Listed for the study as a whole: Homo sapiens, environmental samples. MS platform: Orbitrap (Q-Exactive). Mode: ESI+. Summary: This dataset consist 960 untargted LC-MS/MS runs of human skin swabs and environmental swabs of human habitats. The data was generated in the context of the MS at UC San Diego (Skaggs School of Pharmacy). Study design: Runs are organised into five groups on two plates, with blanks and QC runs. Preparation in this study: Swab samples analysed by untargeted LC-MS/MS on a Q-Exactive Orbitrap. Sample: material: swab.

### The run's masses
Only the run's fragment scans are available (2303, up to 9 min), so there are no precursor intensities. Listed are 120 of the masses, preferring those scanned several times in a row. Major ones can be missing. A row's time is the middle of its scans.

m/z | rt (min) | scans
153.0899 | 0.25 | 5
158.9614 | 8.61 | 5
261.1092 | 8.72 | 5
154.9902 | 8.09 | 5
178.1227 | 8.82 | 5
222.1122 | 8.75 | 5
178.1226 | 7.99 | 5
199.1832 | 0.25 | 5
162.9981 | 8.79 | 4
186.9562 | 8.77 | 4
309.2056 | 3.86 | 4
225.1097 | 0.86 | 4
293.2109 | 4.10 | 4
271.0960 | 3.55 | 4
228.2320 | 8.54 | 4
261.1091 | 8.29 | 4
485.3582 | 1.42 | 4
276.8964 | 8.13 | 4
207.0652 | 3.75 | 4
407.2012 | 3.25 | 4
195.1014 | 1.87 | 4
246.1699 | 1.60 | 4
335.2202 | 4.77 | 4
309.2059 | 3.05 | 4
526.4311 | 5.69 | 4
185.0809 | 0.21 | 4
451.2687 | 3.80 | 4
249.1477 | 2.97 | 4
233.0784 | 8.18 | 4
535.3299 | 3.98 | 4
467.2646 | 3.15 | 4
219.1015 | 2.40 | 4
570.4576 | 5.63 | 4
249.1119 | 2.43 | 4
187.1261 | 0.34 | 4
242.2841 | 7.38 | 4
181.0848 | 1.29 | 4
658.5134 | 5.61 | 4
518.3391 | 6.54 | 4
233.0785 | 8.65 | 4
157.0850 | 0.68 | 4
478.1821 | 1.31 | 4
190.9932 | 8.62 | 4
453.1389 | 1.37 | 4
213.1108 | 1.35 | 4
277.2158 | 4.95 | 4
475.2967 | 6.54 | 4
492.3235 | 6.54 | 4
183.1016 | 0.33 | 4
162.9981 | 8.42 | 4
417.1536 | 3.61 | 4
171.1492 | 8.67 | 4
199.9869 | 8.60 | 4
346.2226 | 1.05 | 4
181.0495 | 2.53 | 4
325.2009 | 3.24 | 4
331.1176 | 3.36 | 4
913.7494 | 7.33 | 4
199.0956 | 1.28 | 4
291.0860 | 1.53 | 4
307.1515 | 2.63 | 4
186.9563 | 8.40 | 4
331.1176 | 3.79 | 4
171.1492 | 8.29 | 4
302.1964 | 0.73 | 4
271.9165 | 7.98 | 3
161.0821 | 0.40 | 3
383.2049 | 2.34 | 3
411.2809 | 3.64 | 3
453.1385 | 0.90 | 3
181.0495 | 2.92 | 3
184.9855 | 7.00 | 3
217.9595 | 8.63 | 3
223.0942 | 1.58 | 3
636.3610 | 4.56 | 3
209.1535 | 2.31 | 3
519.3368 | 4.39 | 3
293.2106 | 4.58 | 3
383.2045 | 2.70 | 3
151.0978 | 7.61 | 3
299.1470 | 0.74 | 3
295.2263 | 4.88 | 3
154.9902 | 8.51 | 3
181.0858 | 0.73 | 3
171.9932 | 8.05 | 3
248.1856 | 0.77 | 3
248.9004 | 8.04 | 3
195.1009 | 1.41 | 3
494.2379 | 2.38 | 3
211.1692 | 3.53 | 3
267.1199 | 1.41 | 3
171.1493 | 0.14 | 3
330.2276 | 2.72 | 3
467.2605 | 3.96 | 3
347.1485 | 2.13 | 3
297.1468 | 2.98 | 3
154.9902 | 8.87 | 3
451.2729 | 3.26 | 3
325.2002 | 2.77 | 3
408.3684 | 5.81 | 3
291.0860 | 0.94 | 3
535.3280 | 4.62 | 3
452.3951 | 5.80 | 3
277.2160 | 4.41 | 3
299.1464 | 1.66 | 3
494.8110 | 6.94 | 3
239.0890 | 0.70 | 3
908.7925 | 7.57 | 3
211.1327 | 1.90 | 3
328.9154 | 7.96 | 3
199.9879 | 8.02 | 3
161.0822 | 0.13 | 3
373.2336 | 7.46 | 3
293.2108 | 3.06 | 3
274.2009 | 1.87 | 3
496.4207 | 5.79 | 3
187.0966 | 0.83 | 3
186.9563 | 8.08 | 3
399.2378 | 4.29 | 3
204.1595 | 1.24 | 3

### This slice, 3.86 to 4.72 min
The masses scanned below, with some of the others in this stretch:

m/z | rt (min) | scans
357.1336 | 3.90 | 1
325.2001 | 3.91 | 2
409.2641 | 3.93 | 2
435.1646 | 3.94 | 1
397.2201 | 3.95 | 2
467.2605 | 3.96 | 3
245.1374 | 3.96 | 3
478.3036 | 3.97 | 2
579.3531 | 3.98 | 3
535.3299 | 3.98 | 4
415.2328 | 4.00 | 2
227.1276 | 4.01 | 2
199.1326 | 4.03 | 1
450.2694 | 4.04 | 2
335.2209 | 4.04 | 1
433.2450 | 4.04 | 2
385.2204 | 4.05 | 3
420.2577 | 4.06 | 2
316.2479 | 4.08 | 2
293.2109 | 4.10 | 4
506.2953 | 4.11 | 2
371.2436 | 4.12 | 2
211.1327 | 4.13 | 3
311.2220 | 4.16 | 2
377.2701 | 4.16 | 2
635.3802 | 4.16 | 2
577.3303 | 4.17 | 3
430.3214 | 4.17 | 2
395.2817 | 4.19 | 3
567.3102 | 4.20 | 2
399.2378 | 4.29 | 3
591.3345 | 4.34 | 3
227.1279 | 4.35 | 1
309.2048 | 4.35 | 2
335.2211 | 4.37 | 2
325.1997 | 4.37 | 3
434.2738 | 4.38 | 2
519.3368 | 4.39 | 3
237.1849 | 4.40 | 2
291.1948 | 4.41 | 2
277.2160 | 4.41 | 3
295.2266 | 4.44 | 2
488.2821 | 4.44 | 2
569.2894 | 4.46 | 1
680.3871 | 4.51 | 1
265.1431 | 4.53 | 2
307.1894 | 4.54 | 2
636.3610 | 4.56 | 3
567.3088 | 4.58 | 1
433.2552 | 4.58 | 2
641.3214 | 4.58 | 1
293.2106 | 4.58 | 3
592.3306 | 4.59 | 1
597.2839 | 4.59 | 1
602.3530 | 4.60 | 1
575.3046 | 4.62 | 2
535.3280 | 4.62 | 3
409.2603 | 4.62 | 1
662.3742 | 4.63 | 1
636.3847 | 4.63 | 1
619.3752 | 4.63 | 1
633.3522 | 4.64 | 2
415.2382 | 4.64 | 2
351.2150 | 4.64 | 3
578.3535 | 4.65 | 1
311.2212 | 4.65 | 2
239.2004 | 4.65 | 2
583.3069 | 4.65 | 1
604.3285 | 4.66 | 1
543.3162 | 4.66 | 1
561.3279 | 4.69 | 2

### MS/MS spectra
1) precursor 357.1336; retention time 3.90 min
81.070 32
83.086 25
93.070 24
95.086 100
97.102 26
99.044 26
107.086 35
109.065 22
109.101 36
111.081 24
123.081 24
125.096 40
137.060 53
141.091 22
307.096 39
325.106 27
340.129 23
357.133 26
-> The ion is C20H21O6+.
Fragment ions: 81.070 C6H9+; 83.086 C6H11+; 93.070 C7H9+; 95.086 C7H11+; 97.102 C7H13+; 99.044 C5H7O2+; 107.086 C8H11+; 109.065 C7H9O+; 109.101 C8H13+; 111.081 C7H11O+; 137.060 C8H9O2+; 141.091 C8H13O2+; 307.096 C19H15O4+; 325.106 C19H17O5+ loss of CH4O; 340.129 C20H20O5+•; 357.133 precursor

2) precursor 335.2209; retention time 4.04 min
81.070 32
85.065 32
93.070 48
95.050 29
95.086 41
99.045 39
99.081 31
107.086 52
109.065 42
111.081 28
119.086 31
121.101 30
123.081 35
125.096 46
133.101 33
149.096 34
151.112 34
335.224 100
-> The ion is C20H31O4+.
Fragment ions: 81.070 C6H9+; 85.065 C5H9O+; 93.070 C7H9+; 95.050 C6H7O+; 95.086 C7H11+; 99.045 C5H7O2+; 99.081 C6H11O+; 107.086 C8H11+; 109.065 C7H9O+; 111.081 C7H11O+; 119.086 C9H11+; 133.101 C10H13+; 151.112 C10H15O+; 335.224 precursor

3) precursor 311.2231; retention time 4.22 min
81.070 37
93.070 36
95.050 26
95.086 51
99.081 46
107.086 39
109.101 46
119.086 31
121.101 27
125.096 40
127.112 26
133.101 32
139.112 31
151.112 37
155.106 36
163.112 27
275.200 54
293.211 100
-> The ion is C18H31O4+.
Fragment ions: 81.070 C6H9+; 93.070 C7H9+; 95.050 C6H7O+; 95.086 C7H11+; 99.081 C6H11O+; 107.086 C8H11+; 109.101 C8H13+; 119.086 C9H11+; 127.112 C8H15O+; 133.101 C10H13+; 139.112 C9H15O+; 151.112 C10H15O+; 155.106 C9H15O2+; 163.112 C11H15O+; 275.200 C18H27O2+ loss of 2 H2O; 293.211 C18H29O3+ loss of H2O

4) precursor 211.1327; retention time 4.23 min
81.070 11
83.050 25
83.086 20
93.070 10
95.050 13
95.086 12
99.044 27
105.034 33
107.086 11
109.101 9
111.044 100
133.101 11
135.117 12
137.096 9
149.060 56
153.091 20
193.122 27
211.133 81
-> The ion is C12H19O3+.
Fragment ions: 81.070 C6H9+; 83.050 C5H7O+; 83.086 C6H11+; 93.070 C7H9+; 95.050 C6H7O+; 95.086 C7H11+; 99.044 C5H7O2+; 105.034 C7H5O+; 107.086 C8H11+; 109.101 C8H13+; 111.044 C6H7O2+; 133.101 C10H13+ loss of C2H6O3; 135.117 C10H15+ loss of C2H4O3; 137.096 C9H13O+ loss of C3H6O2; 149.060 C9H9O2+; 153.091 C9H13O2+ loss of C3H6O; 193.122 C12H17O2+ loss of H2O; 211.133 precursor

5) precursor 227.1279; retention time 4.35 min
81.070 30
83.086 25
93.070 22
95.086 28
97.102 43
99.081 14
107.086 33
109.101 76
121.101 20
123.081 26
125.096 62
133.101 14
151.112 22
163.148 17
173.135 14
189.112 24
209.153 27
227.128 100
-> The ion is C12H19O4+.
Fragment ions: 81.070 C6H9+; 83.086 C6H11+; 93.070 C7H9+; 95.086 C7H11+; 97.102 C7H13+; 99.081 C6H11O+; 107.086 C8H11+; 109.101 C8H13+; 133.101 C10H13+ loss of C2H6O4; 151.112 C10H15O+ loss of C2H4O3; 189.112 C9H17O4+ loss of C3H2; 227.128 precursor

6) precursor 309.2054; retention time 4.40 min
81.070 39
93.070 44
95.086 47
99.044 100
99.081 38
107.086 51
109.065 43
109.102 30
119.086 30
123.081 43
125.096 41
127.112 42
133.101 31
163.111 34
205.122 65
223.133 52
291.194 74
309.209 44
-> The ion is C18H29O4+.
Fragment ions: 81.070 C6H9+; 93.070 C7H9+; 95.086 C7H11+; 99.044 C5H7O2+; 99.081 C6H11O+; 107.086 C8H11+; 109.065 C7H9O+; 109.102 C8H13+; 119.086 C9H11+; 127.112 C8H15O+; 133.101 C10H13+; 163.111 C11H15O+; 205.122 C13H17O2+; 223.133 C13H19O3+ loss of C5H10O; 291.194 C18H27O3+ loss of H2O; 309.209 precursor

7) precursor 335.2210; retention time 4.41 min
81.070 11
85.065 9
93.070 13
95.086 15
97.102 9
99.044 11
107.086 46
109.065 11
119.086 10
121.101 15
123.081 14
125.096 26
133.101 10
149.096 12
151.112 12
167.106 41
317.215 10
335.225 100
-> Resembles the [M+H-H2O]+ spectrum of FA 18:3;O2 (m/z 293.2111); the precursor differs by +C2H2O. Ion formula C20H31O4+. Treat the relationship as a lead only.
Fragment ions: 81.070 C6H9+; 85.065 C5H9O+; 93.070 C7H9+; 95.086 C7H11+; 97.102 C7H13+; 99.044 C5H7O2+; 107.086 C8H11+; 109.065 C7H9O+; 119.086 C9H11+; 133.101 C10H13+; 151.112 C10H15O+; 167.106 C10H15O2+; 335.225 precursor

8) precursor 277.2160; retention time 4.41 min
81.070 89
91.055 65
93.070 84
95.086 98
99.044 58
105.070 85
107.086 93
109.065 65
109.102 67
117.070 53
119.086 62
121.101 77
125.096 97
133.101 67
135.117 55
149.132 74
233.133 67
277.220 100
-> The ion is C18H29O2+.
Fragment ions: 81.070 C6H9+; 91.055 C7H7+; 93.070 C7H9+; 95.086 C7H11+; 99.044 C5H7O2+; 105.070 C8H9+; 107.086 C8H11+; 109.065 C7H9O+; 109.102 C8H13+; 117.070 C9H9+; 119.086 C9H11+; 133.101 C10H13+; 135.117 C10H15+; 149.132 C11H17+; 277.220 precursor

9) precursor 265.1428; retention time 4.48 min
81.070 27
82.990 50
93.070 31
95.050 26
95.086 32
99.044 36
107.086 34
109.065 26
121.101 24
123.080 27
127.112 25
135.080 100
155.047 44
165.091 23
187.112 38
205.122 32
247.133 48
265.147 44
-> C15H21O4+; most likely C15H20O4 as [M+H]+. No structure assigned.
Fragment ions: 81.070 C6H9+; 93.070 C7H9+; 95.050 C6H7O+; 95.086 C7H11+; 99.044 C5H7O2+; 107.086 C8H11+; 109.065 C7H9O+; 127.112 C8H15O+; 165.091 C10H13O2+; 187.112 C13H15O+ loss of C2H6O3; 205.122 C13H17O2+ loss of C2H4O2; 247.133 C15H19O3+ loss of H2O; 265.147 precursor

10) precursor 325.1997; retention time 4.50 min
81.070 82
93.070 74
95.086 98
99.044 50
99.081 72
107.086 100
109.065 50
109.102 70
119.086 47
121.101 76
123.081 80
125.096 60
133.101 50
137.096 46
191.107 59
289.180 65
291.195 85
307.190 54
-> The ion is C18H29O5+.
Fragment ions: 81.070 C6H9+; 93.070 C7H9+; 95.086 C7H11+; 99.044 C5H7O2+; 99.081 C6H11O+; 107.086 C8H11+; 109.065 C7H9O+; 109.102 C8H13+; 119.086 C9H11+; 133.101 C10H13+; 137.096 C9H13O+; 191.107 C12H15O2+; 289.180 C18H25O3+ loss of 2 H2O; 307.190 C18H27O4+ loss of H2O

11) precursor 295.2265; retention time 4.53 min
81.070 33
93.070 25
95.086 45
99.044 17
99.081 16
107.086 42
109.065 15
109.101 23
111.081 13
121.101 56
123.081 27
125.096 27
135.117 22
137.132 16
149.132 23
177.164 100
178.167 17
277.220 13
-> C18H31O3+; most likely C18H30O3 as [M+H]+. No structure assigned.
Fragment ions: 81.070 C6H9+; 93.070 C7H9+; 95.086 C7H11+; 99.044 C5H7O2+; 99.081 C6H11O+; 107.086 C8H11+; 109.065 C7H9O+; 109.101 C8H13+; 111.081 C7H11O+; 135.117 C10H15+; 137.132 C10H17+; 149.132 C11H17+; 177.164 C13H21+

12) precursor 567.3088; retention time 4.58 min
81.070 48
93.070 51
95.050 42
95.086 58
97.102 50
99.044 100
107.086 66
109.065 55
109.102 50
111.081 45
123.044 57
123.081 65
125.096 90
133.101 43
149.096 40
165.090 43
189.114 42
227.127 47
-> Fragments with one fitting formula: 133.101 C10H13+, 111.081 C7H11O+, 109.102 C8H13+, 109.065 C7H9O+, 107.086 C8H11+, 99.044 C5H7O2+, 97.102 C7H13+, 95.086 C7H11+, 95.050 C6H7O+, 93.070 C7H9+, 81.070 C6H9+.

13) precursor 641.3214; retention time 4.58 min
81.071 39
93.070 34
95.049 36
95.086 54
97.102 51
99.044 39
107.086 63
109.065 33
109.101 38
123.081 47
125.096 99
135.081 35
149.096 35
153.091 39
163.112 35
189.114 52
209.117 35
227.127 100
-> Fragments with one fitting formula: 163.112 C11H15O+, 109.101 C8H13+, 109.065 C7H9O+, 107.086 C8H11+, 99.044 C5H7O2+, 97.102 C7H13+, 95.086 C7H11+, 95.049 C6H7O+, 93.070 C7H9+, 81.071 C6H9+. Ranked ion formulas (unconfirmed): C38H45N2O7+ 0.13.

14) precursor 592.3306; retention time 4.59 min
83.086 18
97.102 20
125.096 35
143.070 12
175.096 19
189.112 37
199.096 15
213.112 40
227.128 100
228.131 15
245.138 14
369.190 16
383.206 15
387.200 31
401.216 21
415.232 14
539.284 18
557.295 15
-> Best ion formula, uncertain: C28H50NO12+.
Fragment ions: 83.086 C6H11+; 97.102 C7H13+; 143.070 C7H11O3+; 175.096 C8H15O4+; 189.112 C9H17O4+; 199.096 C10H15O4+; 213.112 C11H17O4+; 227.128 C12H19O4+; 245.138 C12H21O5+; 369.190 C19H29O7+; 383.206 C20H31O7+; 387.200 C19H31O8+; 401.216 C20H33O8+; 415.232 C21H35O8+; 539.284 C28H43O10+ loss of 2 H2O + NH3; 557.295 C28H45O11+ loss of H2O + NH3

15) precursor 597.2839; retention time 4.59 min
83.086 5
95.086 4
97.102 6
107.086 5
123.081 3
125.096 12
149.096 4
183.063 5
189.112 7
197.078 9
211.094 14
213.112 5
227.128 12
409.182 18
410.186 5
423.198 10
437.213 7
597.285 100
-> Fragments with one fitting formula: 107.086 C8H11+, 97.102 C7H13+, 95.086 C7H11+, 83.086 C6H11+.

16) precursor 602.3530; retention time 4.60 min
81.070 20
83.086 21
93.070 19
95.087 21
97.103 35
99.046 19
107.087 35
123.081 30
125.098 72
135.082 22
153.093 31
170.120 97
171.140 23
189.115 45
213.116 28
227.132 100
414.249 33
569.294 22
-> The ion is C30H52NO11+. This ion alone may not settle the call.

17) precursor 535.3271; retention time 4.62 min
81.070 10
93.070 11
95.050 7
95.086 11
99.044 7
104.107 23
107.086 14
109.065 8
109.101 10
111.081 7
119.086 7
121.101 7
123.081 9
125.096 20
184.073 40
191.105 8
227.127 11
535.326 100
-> Fragments with one fitting formula: 119.086 C9H11+, 111.081 C7H11O+, 109.101 C8H13+, 109.065 C7H9O+, 107.086 C8H11+, 104.107 C5H14NO+, 99.044 C5H7O2+, 95.086 C7H11+, 95.050 C6H7O+, 93.070 C7H9+, 81.070 C6H9+. Ranked ion formulas (unconfirmed): C31H43N4O4+ 0.29.

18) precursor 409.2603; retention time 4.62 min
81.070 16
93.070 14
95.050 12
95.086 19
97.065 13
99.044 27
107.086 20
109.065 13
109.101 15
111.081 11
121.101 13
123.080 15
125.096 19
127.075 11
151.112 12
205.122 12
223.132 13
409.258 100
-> Best ion formula, uncertain: C23H37O6+. This spectrum alone may not be enough to confirm it.
Fragment ions: 81.070 C6H9+; 93.070 C7H9+; 95.050 C6H7O+; 95.086 C7H11+; 97.065 C6H9O+; 99.044 C5H7O2+; 107.086 C8H11+; 109.065 C7H9O+; 109.101 C8H13+; 111.081 C7H11O+; 127.075 C7H11O2+; 151.112 C10H15O+; 205.122 C13H17O2+; 223.132 C13H19O3+; 409.258 precursor

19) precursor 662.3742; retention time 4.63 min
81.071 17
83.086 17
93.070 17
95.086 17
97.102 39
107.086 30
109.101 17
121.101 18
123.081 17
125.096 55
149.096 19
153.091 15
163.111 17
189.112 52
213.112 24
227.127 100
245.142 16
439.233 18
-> Best ion formula, uncertain: C32H56NO13+. A better scan would help confirm this.
Fragment ions: 81.071 C6H9+; 83.086 C6H11+; 93.070 C7H9+; 95.086 C7H11+; 97.102 C7H13+; 107.086 C8H11+; 109.101 C8H13+; 153.091 C9H13O2+; 163.111 C11H15O+; 189.112 C9H17O4+; 213.112 C11H17O4+; 227.127 C12H19O4+; 245.142 C15H19NO2+•; 439.233 C23H35O8+

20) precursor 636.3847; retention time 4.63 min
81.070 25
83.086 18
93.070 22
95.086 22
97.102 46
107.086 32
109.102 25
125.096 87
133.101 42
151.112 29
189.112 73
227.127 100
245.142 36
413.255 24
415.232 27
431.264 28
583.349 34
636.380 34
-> Fragments with one fitting formula: 151.112 C10H15O+, 133.101 C10H13+, 109.102 C8H13+, 107.086 C8H11+, 97.102 C7H13+, 95.086 C7H11+, 93.070 C7H9+, 83.086 C6H11+, 81.070 C6H9+. Ranked ion formulas (unconfirmed): C33H54N3O9+ 0.20.

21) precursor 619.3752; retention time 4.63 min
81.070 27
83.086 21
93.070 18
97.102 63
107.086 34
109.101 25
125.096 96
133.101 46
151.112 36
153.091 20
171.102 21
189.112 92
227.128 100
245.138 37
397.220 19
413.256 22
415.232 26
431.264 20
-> Fragments with one fitting formula: 133.101 C10H13+, 109.101 C8H13+, 107.086 C8H11+, 97.102 C7H13+, 93.070 C7H9+, 83.086 C6H11+, 81.070 C6H9+.

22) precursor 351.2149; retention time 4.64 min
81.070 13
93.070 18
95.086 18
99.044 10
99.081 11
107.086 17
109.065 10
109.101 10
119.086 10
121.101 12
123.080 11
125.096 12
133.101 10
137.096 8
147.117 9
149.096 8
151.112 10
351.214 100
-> Best ion formula, uncertain: C18H32NaO5+.
Fragment ions: 81.070 C6H9+; 93.070 C7H9+; 95.086 C7H11+; 99.044 C5H7O2+; 99.081 C6H11O+; 107.086 C8H11+; 109.065 C7H9O+; 109.101 C8H13+; 119.086 C9H11+; 133.101 C10H13+; 137.096 C9H13O+; 147.117 C11H15+; 151.112 C10H15O+; 351.214 precursor

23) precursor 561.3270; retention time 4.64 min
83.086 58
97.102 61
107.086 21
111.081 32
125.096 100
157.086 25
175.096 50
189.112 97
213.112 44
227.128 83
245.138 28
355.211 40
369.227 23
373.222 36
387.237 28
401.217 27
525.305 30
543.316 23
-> Best ion formula, uncertain: C28H49O11+.
Fragment ions: 83.086 C6H11+; 97.102 C7H13+; 107.086 C8H11+; 111.081 C7H11O+; 157.086 C8H13O3+; 175.096 C8H15O4+; 189.112 C9H17O4+; 213.112 C11H17O4+; 227.128 C12H19O4+; 245.138 C12H21O5+; 355.211 C19H31O6+; 369.227 C20H33O6+; 373.222 C19H33O7+; 387.237 C20H35O7+; 401.217 C20H33O8+; 525.305 C28H45O9+ loss of 2 H2O; 543.316 C28H47O10+ loss of H2O

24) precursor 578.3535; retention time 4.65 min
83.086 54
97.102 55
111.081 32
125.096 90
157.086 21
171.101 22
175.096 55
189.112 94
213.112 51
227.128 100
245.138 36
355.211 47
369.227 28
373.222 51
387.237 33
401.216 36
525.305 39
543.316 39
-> Best ion formula, uncertain: C28H52NO11+.
Fragment ions: 83.086 C6H11+; 97.102 C7H13+; 111.081 C7H11O+; 157.086 C8H13O3+; 171.101 C9H15O3+; 175.096 C8H15O4+; 189.112 C9H17O4+; 213.112 C11H17O4+; 227.128 C12H19O4+; 245.138 C12H21O5+; 355.211 C19H31O6+; 369.227 C20H33O6+; 373.222 C19H33O7+; 387.237 C20H35O7+; 401.216 C20H33O8+; 525.305 C28H45O9+ loss of 2 H2O + NH3; 543.316 C28H47O10+ loss of H2O + NH3

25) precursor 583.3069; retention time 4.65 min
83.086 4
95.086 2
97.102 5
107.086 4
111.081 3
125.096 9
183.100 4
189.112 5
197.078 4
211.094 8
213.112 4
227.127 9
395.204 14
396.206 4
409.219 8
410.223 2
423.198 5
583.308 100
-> Best ion formula, uncertain: C28H48NaO11+.
Fragment ions: 83.086 C6H11+; 95.086 C7H11+; 97.102 C7H13+; 107.086 C8H11+; 111.081 C7H11O+; 183.100 C8H16NaO3+; 189.112 C9H17O4+; 197.078 C8H14NaO4+; 211.094 C9H16NaO4+; 213.112 C11H17O4+; 227.127 C12H19O4+; 395.204 C19H32NaO7+; 409.219 C20H34NaO7+; 423.198 C20H32NaO8+; 583.308 precursor

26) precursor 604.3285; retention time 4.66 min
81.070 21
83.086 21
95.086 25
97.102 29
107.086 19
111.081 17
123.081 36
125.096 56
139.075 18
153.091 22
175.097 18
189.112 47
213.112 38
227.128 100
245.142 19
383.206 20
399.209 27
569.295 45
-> Fragments with one fitting formula: 111.081 C7H11O+, 107.086 C8H11+, 97.102 C7H13+, 95.086 C7H11+, 83.086 C6H11+, 81.070 C6H9+.

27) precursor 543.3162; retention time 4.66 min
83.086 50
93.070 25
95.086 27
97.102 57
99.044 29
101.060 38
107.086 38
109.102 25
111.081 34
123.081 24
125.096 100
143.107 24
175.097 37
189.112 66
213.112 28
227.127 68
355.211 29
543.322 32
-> Best ion formula, uncertain: C28H47O10+.
Fragment ions: 83.086 C6H11+; 93.070 C7H9+; 95.086 C7H11+; 97.102 C7H13+; 99.044 C5H7O2+; 101.060 C5H9O2+; 107.086 C8H11+; 109.102 C8H13+; 111.081 C7H11O+; 143.107 C8H15O2+; 175.097 C8H15O4+; 189.112 C9H17O4+; 213.112 C11H17O4+; 227.127 C12H19O4+; 355.211 C19H31O6+; 543.322 precursor

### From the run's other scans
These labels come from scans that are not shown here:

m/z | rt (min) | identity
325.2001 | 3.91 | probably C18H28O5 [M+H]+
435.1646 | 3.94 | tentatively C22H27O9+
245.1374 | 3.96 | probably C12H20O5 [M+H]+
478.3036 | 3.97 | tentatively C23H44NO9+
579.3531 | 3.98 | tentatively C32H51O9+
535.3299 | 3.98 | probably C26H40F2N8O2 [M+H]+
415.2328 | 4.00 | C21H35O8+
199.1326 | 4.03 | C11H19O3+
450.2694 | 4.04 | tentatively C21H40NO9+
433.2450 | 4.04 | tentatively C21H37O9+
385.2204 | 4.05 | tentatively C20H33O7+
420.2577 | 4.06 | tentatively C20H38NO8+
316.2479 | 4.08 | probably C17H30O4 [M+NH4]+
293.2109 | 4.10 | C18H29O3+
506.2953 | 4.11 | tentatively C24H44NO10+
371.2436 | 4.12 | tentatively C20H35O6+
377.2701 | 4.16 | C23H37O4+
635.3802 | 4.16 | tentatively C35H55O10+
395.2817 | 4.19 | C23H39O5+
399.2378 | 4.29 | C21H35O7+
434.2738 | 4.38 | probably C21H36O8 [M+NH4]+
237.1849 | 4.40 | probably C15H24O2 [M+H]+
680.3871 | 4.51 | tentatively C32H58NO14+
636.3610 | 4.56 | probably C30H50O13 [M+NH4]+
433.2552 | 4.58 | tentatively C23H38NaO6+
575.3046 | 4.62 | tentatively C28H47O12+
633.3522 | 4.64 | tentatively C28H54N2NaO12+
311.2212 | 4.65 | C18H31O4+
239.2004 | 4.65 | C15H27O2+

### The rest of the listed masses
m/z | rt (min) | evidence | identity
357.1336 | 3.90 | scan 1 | C20H21O6+
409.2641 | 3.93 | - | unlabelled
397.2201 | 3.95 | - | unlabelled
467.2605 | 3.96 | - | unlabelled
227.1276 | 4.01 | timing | probably [M+H-H2O]+ of the molecule that gives 245.1374 (C12H20O5)
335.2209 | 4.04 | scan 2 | C20H31O4+
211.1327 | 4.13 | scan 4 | C12H19O3+
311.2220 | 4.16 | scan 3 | C18H31O4+
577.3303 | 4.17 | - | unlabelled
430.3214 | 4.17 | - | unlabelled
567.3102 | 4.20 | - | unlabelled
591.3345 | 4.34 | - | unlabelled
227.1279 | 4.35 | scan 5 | C12H19O4+
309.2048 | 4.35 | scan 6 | C18H29O4+
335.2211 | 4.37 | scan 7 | C20H31O4+
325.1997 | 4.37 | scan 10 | C18H29O5+
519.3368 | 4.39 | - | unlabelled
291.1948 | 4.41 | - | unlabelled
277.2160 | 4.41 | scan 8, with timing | probably [M+H-H2O]+ of the molecule that gives 295.2266 (C18H30O3)
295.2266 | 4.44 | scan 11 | probably C18H30O3 [M+H]+
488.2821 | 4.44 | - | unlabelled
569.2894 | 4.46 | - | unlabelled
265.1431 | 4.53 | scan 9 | probably C15H20O4 [M+H]+
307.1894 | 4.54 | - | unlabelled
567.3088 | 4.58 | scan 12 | unlabelled
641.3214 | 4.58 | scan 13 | unlabelled
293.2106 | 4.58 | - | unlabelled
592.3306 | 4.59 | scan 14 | tentatively C28H50NO12+
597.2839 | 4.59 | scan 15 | unlabelled
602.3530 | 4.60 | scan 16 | probably C30H52NO11+
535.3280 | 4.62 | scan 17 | unlabelled
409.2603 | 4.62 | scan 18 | tentatively C23H37O6+
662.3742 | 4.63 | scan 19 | tentatively C32H56NO13+
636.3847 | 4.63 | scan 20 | unlabelled
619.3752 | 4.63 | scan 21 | unlabelled
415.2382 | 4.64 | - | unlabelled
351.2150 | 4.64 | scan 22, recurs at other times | tentatively C18H32NaO5+ (perhaps background, or a peak's tail)
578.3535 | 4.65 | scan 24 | tentatively C28H52NO11+
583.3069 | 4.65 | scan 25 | tentatively C28H48NaO11+
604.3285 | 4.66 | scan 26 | unlabelled
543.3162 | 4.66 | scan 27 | tentatively C28H47O10+
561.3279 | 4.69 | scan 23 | tentatively C28H49O11+

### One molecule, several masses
- At 3.96 min, 2 masses probably come from one molecule, C12H20O5: 245.1374 [M+H]+ and 227.1276 [M+H-H2O]+.
- At 4.44 min, 2 masses probably come from one molecule, C18H30O3: 295.2266 [M+H]+ and 277.2160 [M+H-H2O]+.